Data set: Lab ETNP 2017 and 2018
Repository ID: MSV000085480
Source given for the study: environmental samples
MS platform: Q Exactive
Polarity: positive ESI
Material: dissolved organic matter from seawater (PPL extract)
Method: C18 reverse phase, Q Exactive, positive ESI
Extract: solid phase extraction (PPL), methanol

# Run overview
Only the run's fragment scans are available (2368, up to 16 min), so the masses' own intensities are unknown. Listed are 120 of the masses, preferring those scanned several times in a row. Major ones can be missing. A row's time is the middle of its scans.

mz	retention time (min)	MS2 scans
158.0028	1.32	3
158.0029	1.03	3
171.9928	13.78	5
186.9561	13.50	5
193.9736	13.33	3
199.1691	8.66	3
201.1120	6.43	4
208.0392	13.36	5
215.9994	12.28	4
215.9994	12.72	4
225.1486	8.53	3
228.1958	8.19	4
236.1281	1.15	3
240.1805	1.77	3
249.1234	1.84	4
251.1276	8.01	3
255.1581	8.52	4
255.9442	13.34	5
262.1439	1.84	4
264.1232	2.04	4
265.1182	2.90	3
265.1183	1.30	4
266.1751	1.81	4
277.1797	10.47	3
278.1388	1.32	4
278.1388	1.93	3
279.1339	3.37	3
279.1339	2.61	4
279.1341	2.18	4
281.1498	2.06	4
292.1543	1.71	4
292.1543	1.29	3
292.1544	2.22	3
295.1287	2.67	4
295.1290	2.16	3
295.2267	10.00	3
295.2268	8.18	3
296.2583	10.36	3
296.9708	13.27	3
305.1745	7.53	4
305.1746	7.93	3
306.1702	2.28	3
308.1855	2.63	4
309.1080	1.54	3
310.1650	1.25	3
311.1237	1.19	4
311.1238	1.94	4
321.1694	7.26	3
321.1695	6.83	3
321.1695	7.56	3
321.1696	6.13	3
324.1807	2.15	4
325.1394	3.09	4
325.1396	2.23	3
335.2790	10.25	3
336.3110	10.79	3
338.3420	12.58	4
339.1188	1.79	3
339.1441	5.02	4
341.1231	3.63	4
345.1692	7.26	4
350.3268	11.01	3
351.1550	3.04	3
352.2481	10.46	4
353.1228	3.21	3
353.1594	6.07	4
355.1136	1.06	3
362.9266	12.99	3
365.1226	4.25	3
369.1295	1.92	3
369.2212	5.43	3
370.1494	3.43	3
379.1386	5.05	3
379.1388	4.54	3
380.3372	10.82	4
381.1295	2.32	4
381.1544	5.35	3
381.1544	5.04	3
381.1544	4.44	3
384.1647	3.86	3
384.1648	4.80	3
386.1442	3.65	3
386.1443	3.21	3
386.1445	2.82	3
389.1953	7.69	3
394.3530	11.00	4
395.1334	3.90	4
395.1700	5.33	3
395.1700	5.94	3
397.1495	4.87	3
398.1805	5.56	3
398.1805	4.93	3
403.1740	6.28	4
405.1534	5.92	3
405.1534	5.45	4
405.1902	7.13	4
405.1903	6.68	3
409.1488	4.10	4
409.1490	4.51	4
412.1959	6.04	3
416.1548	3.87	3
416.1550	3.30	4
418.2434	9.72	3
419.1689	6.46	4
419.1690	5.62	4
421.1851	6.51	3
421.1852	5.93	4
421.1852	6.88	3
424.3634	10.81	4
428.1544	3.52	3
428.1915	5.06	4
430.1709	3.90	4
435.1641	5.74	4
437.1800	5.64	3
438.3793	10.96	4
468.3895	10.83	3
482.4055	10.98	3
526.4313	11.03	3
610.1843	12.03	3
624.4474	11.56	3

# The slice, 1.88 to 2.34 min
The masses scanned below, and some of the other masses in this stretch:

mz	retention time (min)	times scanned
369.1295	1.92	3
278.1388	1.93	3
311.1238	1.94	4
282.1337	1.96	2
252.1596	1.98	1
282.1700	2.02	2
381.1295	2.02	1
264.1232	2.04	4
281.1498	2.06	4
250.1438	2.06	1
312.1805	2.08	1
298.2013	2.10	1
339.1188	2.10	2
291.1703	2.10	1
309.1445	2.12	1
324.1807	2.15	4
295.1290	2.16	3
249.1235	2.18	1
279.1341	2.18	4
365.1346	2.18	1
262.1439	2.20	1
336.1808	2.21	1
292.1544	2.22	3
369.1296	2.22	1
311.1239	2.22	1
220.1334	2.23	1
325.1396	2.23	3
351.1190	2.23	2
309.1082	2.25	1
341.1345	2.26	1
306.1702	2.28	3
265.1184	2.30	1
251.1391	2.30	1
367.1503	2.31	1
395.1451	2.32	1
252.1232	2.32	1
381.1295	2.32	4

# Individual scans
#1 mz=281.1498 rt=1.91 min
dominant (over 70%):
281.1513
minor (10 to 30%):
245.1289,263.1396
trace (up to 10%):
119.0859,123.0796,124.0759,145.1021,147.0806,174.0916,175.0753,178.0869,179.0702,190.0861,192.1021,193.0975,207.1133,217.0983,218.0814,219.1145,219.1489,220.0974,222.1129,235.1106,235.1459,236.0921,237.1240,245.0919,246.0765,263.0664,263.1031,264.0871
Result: The ion is C14H21N2O4+.
Peak assignments: 119.0859 = C9H11+; 123.0796 = C8H11O+; 124.0759 = C7H10NO+; 145.1021 = C11H13+; 147.0806 = C10H11O+; 174.0916 = C11H12NO+; 175.0753 = C11H11O2+; 178.0869 = C10H12NO2+; 179.0702 = C10H11O3+; 190.0861 = C11H12NO2+; 192.1021 = C11H14NO2+; 193.0975 = C10H13N2O2+; 207.1133 = C11H15N2O2+; 218.0814 = C12H12NO3+; 219.1489 = C13H19N2O+; 220.0974 = C12H14NO3+; 222.1129 = C12H16NO3+; 236.0921 = C12H14NO4+; 237.1240 = C12H17N2O3+; 245.1289 = C14H17N2O2+; 263.1396 = C14H19N2O3+; 281.1513 = C14H21N2O4+ (precursor)
Possible structures for C14H20N2O4 [M+H]+ (probability): NCCCC(NC(Cc1ccccc1)C(=O)O)C(=O)O 0.15; 2,5-bis(propylamino)terephthalic acid, CCCNc1cc(C(=O)O)c(NCCC)cc1C(=O)O 0.09; other 0.76

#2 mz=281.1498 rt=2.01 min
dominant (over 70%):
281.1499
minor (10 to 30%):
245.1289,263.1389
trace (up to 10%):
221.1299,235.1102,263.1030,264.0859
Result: The ion is C14H21N2O4+.
Peak assignments: 245.1289 = C14H17N2O2+; 263.1389 = C14H19N2O3+; 281.1499 = C14H21N2O4+ (precursor)
Possible structures for C14H20N2O4 [M+H]+ (probability): NCCCC(NC(Cc1ccccc1)C(=O)O)C(=O)O 0.16; 2,5-bis(propylamino)terephthalic acid, CCCNc1cc(C(=O)O)c(NCCC)cc1C(=O)O 0.09; other 0.75

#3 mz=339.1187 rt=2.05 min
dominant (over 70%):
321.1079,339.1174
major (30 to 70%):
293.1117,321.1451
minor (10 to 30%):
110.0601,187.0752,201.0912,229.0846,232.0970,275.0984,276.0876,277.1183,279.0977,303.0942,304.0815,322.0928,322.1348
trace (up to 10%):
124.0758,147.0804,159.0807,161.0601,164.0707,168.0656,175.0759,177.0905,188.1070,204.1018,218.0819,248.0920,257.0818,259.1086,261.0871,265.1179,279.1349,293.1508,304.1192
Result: C15H19N2O7+; most likely C15H18N2O7 as [M+H]+. No structure assigned.
Peak assignments: 110.0601 = C6H8NO+; 124.0758 = C7H10NO+; 147.0804 = C10H11O+; 159.0807 = C11H11O+; 161.0601 = C10H9O2+; 164.0707 = C9H10NO2+; 168.0656 = C8H10NO3+; 175.0759 = C11H11O2+; 177.0905 = C11H13O2+; 187.0752 = C12H11O2+; 188.1070 = C12H14NO+; 201.0912 = C13H13O2+; 204.1018 = C12H14NO2+; 218.0819 = C12H12NO3+; 232.0970 = C13H14NO3+; 248.0920 = C13H14NO4+; 259.1086 = C14H15N2O3+; 261.0871 = C13H13N2O4+; 265.1179 = C13H17N2O4+; 276.0876 = C14H14NO5+; 277.1183 = C14H17N2O4+; 279.0977 = C13H15N2O5+; 304.0815 = C15H14NO6+; 321.1079 = C15H17N2O6+; 322.0928 = C15H16NO7+; 339.1174 = C15H19N2O7+ (precursor)

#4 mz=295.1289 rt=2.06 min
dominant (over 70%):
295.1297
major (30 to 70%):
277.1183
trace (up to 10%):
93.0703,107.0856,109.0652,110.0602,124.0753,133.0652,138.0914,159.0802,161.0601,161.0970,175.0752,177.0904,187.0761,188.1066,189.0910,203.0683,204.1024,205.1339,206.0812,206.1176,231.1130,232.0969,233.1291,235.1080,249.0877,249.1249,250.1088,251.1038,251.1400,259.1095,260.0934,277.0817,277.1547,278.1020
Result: The ion is C14H19N2O5+.
Peak assignments: 93.0703 = C7H9+; 107.0856 = C8H11+; 109.0652 = C7H9O+; 110.0602 = C6H8NO+; 124.0753 = C7H10NO+; 133.0652 = C9H9O+; 138.0914 = C8H12NO+; 159.0802 = C11H11O+; 161.0601 = C10H9O2+; 161.0970 = C11H13O+; 175.0752 = C11H11O2+; 177.0904 = C11H13O2+; 187.0761 = C12H11O2+; 188.1066 = C12H14NO+; 189.0910 = C12H13O2+; 204.1024 = C12H14NO2+; 205.1339 = C12H17N2O+; 206.0812 = C11H12NO3+; 206.1176 = C12H16NO2+; 231.1130 = C13H15N2O2+; 232.0969 = C13H14NO3+; 233.1291 = C13H17N2O2+; 235.1080 = C12H15N2O3+; 249.0877 = C12H13N2O4+; 251.1400 = C13H19N2O3+; 277.1183 = C14H17N2O4+; 278.1020 = C14H16NO5+; 295.1297 = C14H19N2O5+ (precursor)

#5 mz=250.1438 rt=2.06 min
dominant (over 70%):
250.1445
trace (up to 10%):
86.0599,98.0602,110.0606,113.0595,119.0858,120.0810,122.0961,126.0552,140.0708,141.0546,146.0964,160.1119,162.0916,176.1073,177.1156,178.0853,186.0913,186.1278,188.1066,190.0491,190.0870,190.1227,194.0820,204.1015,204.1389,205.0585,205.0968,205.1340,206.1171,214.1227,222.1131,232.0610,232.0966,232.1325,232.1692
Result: The ion is C14H20NO3+.
Peak assignments: 86.0599 = C4H8NO+; 98.0602 = C5H8NO+; 110.0606 = C6H8NO+; 113.0595 = C6H9O2+; 119.0858 = C9H11+; 120.0810 = C8H10N+; 122.0961 = C8H12N+; 126.0552 = C6H8NO2+; 140.0708 = C7H10NO2+; 141.0546 = C7H9O3+; 146.0964 = C10H12N+; 160.1119 = C11H14N+; 162.0916 = C10H12NO+; 176.1073 = C11H14NO+; 177.1156 = C11H15NO+•; 178.0853 = C10H12NO2+; 186.0913 = C12H12NO+; 186.1278 = C13H16N+; 188.1066 = C12H14NO+; 190.0870 = C11H12NO2+; 190.1227 = C12H16NO+; 194.0820 = C10H12NO3+; 204.1015 = C12H14NO2+; 204.1389 = C13H18NO+; 206.1171 = C12H16NO2+; 214.1227 = C14H16NO+; 222.1131 = C12H16NO3+; 232.1325 = C14H18NO2+; 250.1445 = C14H20NO3+ (precursor)

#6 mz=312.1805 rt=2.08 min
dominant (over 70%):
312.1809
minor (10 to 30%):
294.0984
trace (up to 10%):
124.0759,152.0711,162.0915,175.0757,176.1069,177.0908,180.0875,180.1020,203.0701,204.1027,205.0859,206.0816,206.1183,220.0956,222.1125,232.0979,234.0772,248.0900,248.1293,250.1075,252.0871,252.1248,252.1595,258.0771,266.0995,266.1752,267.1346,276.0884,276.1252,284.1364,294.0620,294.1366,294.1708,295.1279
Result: Best ion formula, uncertain: C16H26NO5+.

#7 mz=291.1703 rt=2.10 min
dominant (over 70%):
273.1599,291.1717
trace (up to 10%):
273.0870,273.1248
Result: [M+H]+ of C16H22N2O3; a weak lead is Procaterol, CCC(NC(C)C)C(O)c1ccc(O)c2nc(O)ccc12 or something close to it.
Peak assignments: 273.1599 = C16H21N2O2+; 291.1717 = C16H23N2O3+ (precursor)
Possible structures for C16H22N2O3 [M+H]+ (probability): Procaterol, CCC(NC(C)C)C(O)c1ccc(O)c2nc(O)ccc12 0.38; CC1CC23NC4CCN2C(=O)CCC32C(CC(=O)C42)C1O (in silico) 0.03; other 0.59

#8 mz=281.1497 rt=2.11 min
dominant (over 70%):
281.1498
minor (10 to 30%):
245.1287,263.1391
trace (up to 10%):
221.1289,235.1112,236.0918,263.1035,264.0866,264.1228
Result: The ion is C14H21N2O4+.
Peak assignments: 221.1289 = C12H17N2O2+; 236.0918 = C12H14NO4+; 245.1287 = C14H17N2O2+; 263.1391 = C14H19N2O3+; 264.1228 = C14H18NO4+; 281.1498 = C14H21N2O4+ (precursor)
Possible structures for C14H20N2O4 [M+H]+ (probability): NCCCC(NC(Cc1ccccc1)C(=O)O)C(=O)O 0.16; 2,5-bis(propylamino)terephthalic acid, CCCNc1cc(C(=O)O)c(NCCC)cc1C(=O)O 0.09; other 0.75

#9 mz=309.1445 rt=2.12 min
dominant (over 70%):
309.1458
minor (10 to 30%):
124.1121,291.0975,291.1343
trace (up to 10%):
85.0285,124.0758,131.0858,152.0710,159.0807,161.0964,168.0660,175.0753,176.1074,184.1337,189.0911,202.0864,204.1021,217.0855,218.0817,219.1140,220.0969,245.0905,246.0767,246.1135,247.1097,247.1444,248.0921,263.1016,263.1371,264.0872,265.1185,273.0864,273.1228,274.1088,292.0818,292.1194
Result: The ion is C15H21N2O5+.
Peak assignments: 85.0285 = C4H5O2+; 124.0758 = C7H10NO+; 124.1121 = C8H14N+; 131.0858 = C10H11+; 152.0710 = C8H10NO2+; 159.0807 = C11H11O+; 161.0964 = C11H13O+; 168.0660 = C8H10NO3+; 175.0753 = C11H11O2+; 176.1074 = C11H14NO+; 184.1337 = C10H18NO2+; 189.0911 = C12H13O2+; 202.0864 = C12H12NO2+; 204.1021 = C12H14NO2+; 217.0855 = C13H13O3+; 218.0817 = C12H12NO3+; 220.0969 = C12H14NO3+; 246.0767 = C13H12NO4+; 246.1135 = C14H16NO3+; 247.1444 = C14H19N2O2+; 248.0921 = C13H14NO4+; 264.0872 = C13H14NO5+; 265.1185 = C13H17N2O4+; 273.1228 = C15H17N2O3+; 291.1343 = C15H19N2O4+; 309.1458 = C15H21N2O5+ (precursor)

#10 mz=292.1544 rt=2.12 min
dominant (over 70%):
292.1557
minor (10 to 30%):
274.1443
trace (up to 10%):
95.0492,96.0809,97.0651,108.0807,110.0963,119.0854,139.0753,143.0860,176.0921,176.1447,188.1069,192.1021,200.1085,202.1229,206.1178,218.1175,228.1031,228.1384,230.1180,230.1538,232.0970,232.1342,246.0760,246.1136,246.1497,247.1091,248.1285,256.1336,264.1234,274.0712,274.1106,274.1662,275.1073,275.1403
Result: C16H22NO4+; most likely C16H21NO4 as [M+H]+. No structure assigned.
Peak assignments: 95.0492 = C6H7O+; 96.0809 = C6H10N+; 97.0651 = C6H9O+; 108.0807 = C7H10N+; 110.0963 = C7H12N+; 119.0854 = C9H11+; 139.0753 = C8H11O2+; 143.0860 = C11H11+; 176.0921 = C7H14NO4+; 188.1069 = C12H14NO+; 192.1021 = C11H14NO2+; 202.1229 = C13H16NO+; 206.1178 = C12H16NO2+; 218.1175 = C13H16NO2+; 228.1384 = C15H18NO+; 230.1180 = C14H16NO2+; 230.1538 = C15H20NO+; 232.0970 = C13H14NO3+; 232.1342 = C14H18NO2+; 246.1497 = C15H20NO2+; 248.1285 = C14H18NO3+; 256.1336 = C16H18NO2+; 264.1234 = C14H18NO4+; 274.1443 = C16H20NO3+; 292.1557 = C16H22NO4+ (precursor)
Possible structures for C16H21NO4 [M+H]+ (probability): O=C1C=C2C(O)(CCCN3CCC4=CCC(O)CC423)CO1 0.06; O=C1CC2CC3C(=O)C4(O)N5CCCC13C4(C2)C(O)CC5 0.06; other 0.88

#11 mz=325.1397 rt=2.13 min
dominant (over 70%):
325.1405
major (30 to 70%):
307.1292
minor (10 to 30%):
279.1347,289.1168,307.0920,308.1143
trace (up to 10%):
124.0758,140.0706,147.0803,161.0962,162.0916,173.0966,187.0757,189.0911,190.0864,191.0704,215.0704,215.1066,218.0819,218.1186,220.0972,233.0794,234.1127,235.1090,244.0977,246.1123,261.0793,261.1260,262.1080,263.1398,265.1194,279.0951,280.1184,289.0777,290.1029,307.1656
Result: The ion is C15H21N2O6+.
Peak assignments: 124.0758 = C7H10NO+; 140.0706 = C7H10NO2+; 147.0803 = C10H11O+; 161.0962 = C11H13O+; 162.0916 = C10H12NO+; 173.0966 = C12H13O+; 187.0757 = C12H11O2+; 189.0911 = C12H13O2+; 190.0864 = C11H12NO2+; 191.0704 = C11H11O3+; 215.0704 = C13H11O3+; 215.1066 = C14H15O2+; 218.0819 = C12H12NO3+; 218.1186 = C13H16NO2+; 220.0972 = C12H14NO3+; 234.1127 = C13H16NO3+; 244.0977 = C14H14NO3+; 246.1123 = C14H16NO3+; 262.1080 = C14H16NO4+; 263.1398 = C14H19N2O3+; 279.1347 = C14H19N2O4+; 280.1184 = C14H18NO5+; 290.1029 = C15H16NO5+; 307.1292 = C15H19N2O5+; 325.1405 = C15H21N2O6+ (precursor)

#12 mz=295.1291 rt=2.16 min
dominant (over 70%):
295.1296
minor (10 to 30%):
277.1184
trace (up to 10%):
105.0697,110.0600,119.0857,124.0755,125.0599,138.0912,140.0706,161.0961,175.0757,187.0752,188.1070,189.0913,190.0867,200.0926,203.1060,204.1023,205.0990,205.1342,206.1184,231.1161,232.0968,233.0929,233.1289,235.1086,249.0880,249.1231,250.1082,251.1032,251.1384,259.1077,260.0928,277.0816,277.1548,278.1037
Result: The ion is C14H19N2O5+.
Peak assignments: 105.0697 = C8H9+; 110.0600 = C6H8NO+; 119.0857 = C9H11+; 124.0755 = C7H10NO+; 125.0599 = C7H9O2+; 138.0912 = C8H12NO+; 140.0706 = C7H10NO2+; 161.0961 = C11H13O+; 175.0757 = C11H11O2+; 187.0752 = C12H11O2+; 188.1070 = C12H14NO+; 189.0913 = C12H13O2+; 190.0867 = C11H12NO2+; 200.0926 = C9H14NO4+; 203.1060 = C13H15O2+; 204.1023 = C12H14NO2+; 205.1342 = C12H17N2O+; 206.1184 = C12H16NO2+; 232.0968 = C13H14NO3+; 233.0929 = C12H13N2O3+; 233.1289 = C13H17N2O2+; 235.1086 = C12H15N2O3+; 249.1231 = C13H17N2O3+; 250.1082 = C13H16NO4+; 251.1032 = C12H15N2O4+; 251.1384 = C13H19N2O3+; 259.1077 = C14H15N2O3+; 277.1184 = C14H17N2O4+; 295.1296 = C14H19N2O5+ (precursor)

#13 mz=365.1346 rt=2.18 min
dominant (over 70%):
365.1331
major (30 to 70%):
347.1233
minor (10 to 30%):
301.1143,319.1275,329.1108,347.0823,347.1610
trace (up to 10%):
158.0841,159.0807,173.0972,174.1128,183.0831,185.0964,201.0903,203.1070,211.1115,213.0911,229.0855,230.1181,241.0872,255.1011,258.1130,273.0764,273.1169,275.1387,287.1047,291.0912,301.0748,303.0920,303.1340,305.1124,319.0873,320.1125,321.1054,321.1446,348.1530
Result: Best ion formula, uncertain: C17H21N2O7+.
Peak assignments: 158.0841 = C10H10N2+•; 159.0807 = C11H11O+; 174.1128 = C8H16NO3+; 185.0964 = C13H13O+; 201.0903 = C13H13O2+; 203.1070 = C13H15O2+; 211.1115 = C15H15O+; 213.0911 = C14H13O2+; 229.0855 = C14H13O3+; 230.1181 = C14H16NO2+; 255.1011 = C16H15O3+; 258.1130 = C15H16NO3+; 273.0764 = C15H13O5+; 275.1387 = C15H19N2O3+; 303.1340 = C16H19N2O4+; 305.1124 = C15H17N2O5+; 320.1125 = C16H18NO6+; 321.1446 = C16H21N2O5+; 347.1233 = C17H19N2O6+; 365.1331 = C17H21N2O7+ (precursor)

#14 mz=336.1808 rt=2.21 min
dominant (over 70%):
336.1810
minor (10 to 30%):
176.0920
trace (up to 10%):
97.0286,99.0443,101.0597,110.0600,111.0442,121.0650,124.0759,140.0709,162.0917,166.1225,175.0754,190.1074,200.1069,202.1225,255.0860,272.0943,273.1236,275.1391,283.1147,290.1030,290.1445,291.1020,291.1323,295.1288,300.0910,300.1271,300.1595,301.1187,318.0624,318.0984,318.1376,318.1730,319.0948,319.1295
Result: Best ion formula, uncertain: C18H26NO5+. A better scan would help confirm this.

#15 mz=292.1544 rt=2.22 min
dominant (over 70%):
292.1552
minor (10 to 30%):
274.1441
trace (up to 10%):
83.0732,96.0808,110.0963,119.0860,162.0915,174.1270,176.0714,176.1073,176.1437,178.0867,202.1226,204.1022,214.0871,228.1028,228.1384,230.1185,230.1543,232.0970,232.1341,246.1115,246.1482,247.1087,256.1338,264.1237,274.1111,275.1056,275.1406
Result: C16H22NO4+; most likely C16H21NO4 as [M+H]+. No structure assigned.
Peak assignments: 96.0808 = C6H10N+; 110.0963 = C7H12N+; 119.0860 = C9H11+; 162.0915 = C10H12NO+; 174.1270 = C12H16N+; 176.0714 = C10H10NO2+; 176.1073 = C11H14NO+; 176.1437 = C12H18N+; 178.0867 = C10H12NO2+; 202.1226 = C13H16NO+; 204.1022 = C12H14NO2+; 214.0871 = C13H12NO2+; 228.1028 = C14H14NO2+; 228.1384 = C15H18NO+; 230.1185 = C14H16NO2+; 230.1543 = C15H20NO+; 232.0970 = C13H14NO3+; 232.1341 = C14H18NO2+; 246.1482 = C15H20NO2+; 256.1338 = C16H18NO2+; 264.1237 = C14H18NO4+; 274.1441 = C16H20NO3+; 292.1552 = C16H22NO4+ (precursor)

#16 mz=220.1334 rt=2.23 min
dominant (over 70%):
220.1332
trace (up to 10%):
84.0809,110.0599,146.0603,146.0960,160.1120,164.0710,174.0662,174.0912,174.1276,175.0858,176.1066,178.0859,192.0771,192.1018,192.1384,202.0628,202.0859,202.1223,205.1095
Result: C13H18NO2+; most likely C13H17NO2 as [M+H]+. No structure assigned.
Peak assignments: 84.0809 = C5H10N+; 110.0599 = C6H8NO+; 146.0603 = C9H8NO+; 146.0960 = C10H12N+; 160.1120 = C11H14N+; 164.0710 = C9H10NO2+; 174.0912 = C11H12NO+; 174.1276 = C12H16N+; 176.1066 = C11H14NO+; 178.0859 = C10H12NO2+; 192.1018 = C11H14NO2+; 192.1384 = C12H18NO+; 202.1223 = C13H16NO+; 205.1095 = C12H15NO2+•; 220.1332 = C13H18NO2+ (precursor)

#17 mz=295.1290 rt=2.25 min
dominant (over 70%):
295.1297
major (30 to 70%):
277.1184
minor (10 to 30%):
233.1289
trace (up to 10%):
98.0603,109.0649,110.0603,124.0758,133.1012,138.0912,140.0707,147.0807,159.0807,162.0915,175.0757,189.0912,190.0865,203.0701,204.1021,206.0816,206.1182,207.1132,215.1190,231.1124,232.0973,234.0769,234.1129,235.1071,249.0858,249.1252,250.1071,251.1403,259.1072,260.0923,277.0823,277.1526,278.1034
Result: The ion is C14H19N2O5+.
Peak assignments: 98.0603 = C5H8NO+; 109.0649 = C7H9O+; 110.0603 = C6H8NO+; 124.0758 = C7H10NO+; 133.1012 = C10H13+; 138.0912 = C8H12NO+; 140.0707 = C7H10NO2+; 147.0807 = C10H11O+; 159.0807 = C11H11O+; 162.0915 = C10H12NO+; 175.0757 = C11H11O2+; 189.0912 = C12H13O2+; 190.0865 = C11H12NO2+; 203.0701 = C12H11O3+; 204.1021 = C12H14NO2+; 206.0816 = C11H12NO3+; 206.1182 = C12H16NO2+; 207.1132 = C11H15N2O2+; 231.1124 = C13H15N2O2+; 232.0973 = C13H14NO3+; 233.1289 = C13H17N2O2+; 234.0769 = C12H12NO4+; 234.1129 = C13H16NO3+; 235.1071 = C12H15N2O3+; 250.1071 = C13H16NO4+; 259.1072 = C14H15N2O3+; 260.0923 = C14H14NO4+; 277.1184 = C14H17N2O4+; 278.1034 = C14H16NO5+; 295.1297 = C14H19N2O5+ (precursor)

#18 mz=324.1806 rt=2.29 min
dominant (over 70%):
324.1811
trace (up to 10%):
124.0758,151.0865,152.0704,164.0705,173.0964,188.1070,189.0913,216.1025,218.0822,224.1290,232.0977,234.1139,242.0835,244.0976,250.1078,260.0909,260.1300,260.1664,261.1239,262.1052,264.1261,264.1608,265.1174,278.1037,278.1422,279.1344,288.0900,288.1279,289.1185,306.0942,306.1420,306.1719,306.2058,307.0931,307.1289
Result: Best ion formula, uncertain: C17H26NO5+. A better scan would help confirm this.

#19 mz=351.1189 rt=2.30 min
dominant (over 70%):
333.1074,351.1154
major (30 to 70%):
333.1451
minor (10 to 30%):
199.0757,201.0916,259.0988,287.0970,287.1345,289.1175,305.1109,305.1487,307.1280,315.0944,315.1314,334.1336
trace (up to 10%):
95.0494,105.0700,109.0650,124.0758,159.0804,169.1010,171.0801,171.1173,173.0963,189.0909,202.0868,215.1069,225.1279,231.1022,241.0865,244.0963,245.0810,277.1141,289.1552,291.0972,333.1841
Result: Best ion formula, uncertain: C16H19N2O7+. Another ion of the same compound would help confirm this.

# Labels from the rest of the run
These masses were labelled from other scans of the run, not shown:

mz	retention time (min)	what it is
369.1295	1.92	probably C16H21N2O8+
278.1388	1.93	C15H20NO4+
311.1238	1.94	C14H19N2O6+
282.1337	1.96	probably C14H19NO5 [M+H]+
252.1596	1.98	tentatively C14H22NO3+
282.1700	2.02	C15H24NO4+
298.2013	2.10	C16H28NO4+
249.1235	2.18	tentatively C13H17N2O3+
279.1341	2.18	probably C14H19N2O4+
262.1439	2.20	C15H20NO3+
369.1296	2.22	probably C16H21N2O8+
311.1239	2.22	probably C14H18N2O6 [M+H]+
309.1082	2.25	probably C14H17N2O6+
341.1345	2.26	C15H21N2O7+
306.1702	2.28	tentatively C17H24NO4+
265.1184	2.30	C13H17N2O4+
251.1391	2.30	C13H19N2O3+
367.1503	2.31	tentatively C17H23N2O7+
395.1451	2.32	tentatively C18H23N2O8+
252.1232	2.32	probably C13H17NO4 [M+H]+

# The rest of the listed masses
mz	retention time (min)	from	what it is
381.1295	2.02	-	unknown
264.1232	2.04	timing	probably [M+H-H2O]+ of the molecule that gives 282.1337 (C14H19NO5)
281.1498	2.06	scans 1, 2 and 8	C14H21N2O4+
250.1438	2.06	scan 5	C14H20NO3+
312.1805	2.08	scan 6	tentatively C16H26NO5+
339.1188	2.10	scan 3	probably C15H18N2O7 [M+H]+
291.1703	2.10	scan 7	tentatively Procaterol or an isomer, C16H22N2O3 [M+H]+
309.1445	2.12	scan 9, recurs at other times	C15H21N2O5+ (perhaps background, or a peak's tail)
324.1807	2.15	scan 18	tentatively C17H26NO5+
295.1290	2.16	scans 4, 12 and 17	C14H19N2O5+
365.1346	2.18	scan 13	tentatively C17H21N2O7+
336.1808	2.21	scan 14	tentatively C18H26NO5+
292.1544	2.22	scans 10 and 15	probably C16H21NO4 [M+H]+
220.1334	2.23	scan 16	probably C13H17NO2 [M+H]+
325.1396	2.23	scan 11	C15H21N2O6+
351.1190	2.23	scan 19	tentatively C16H19N2O7+
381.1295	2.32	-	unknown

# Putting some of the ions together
- At 1.96 min, 2 masses probably come from one molecule, C14H19NO5: 282.1337 [M+H]+ and 264.1232 [M+H-H2O]+.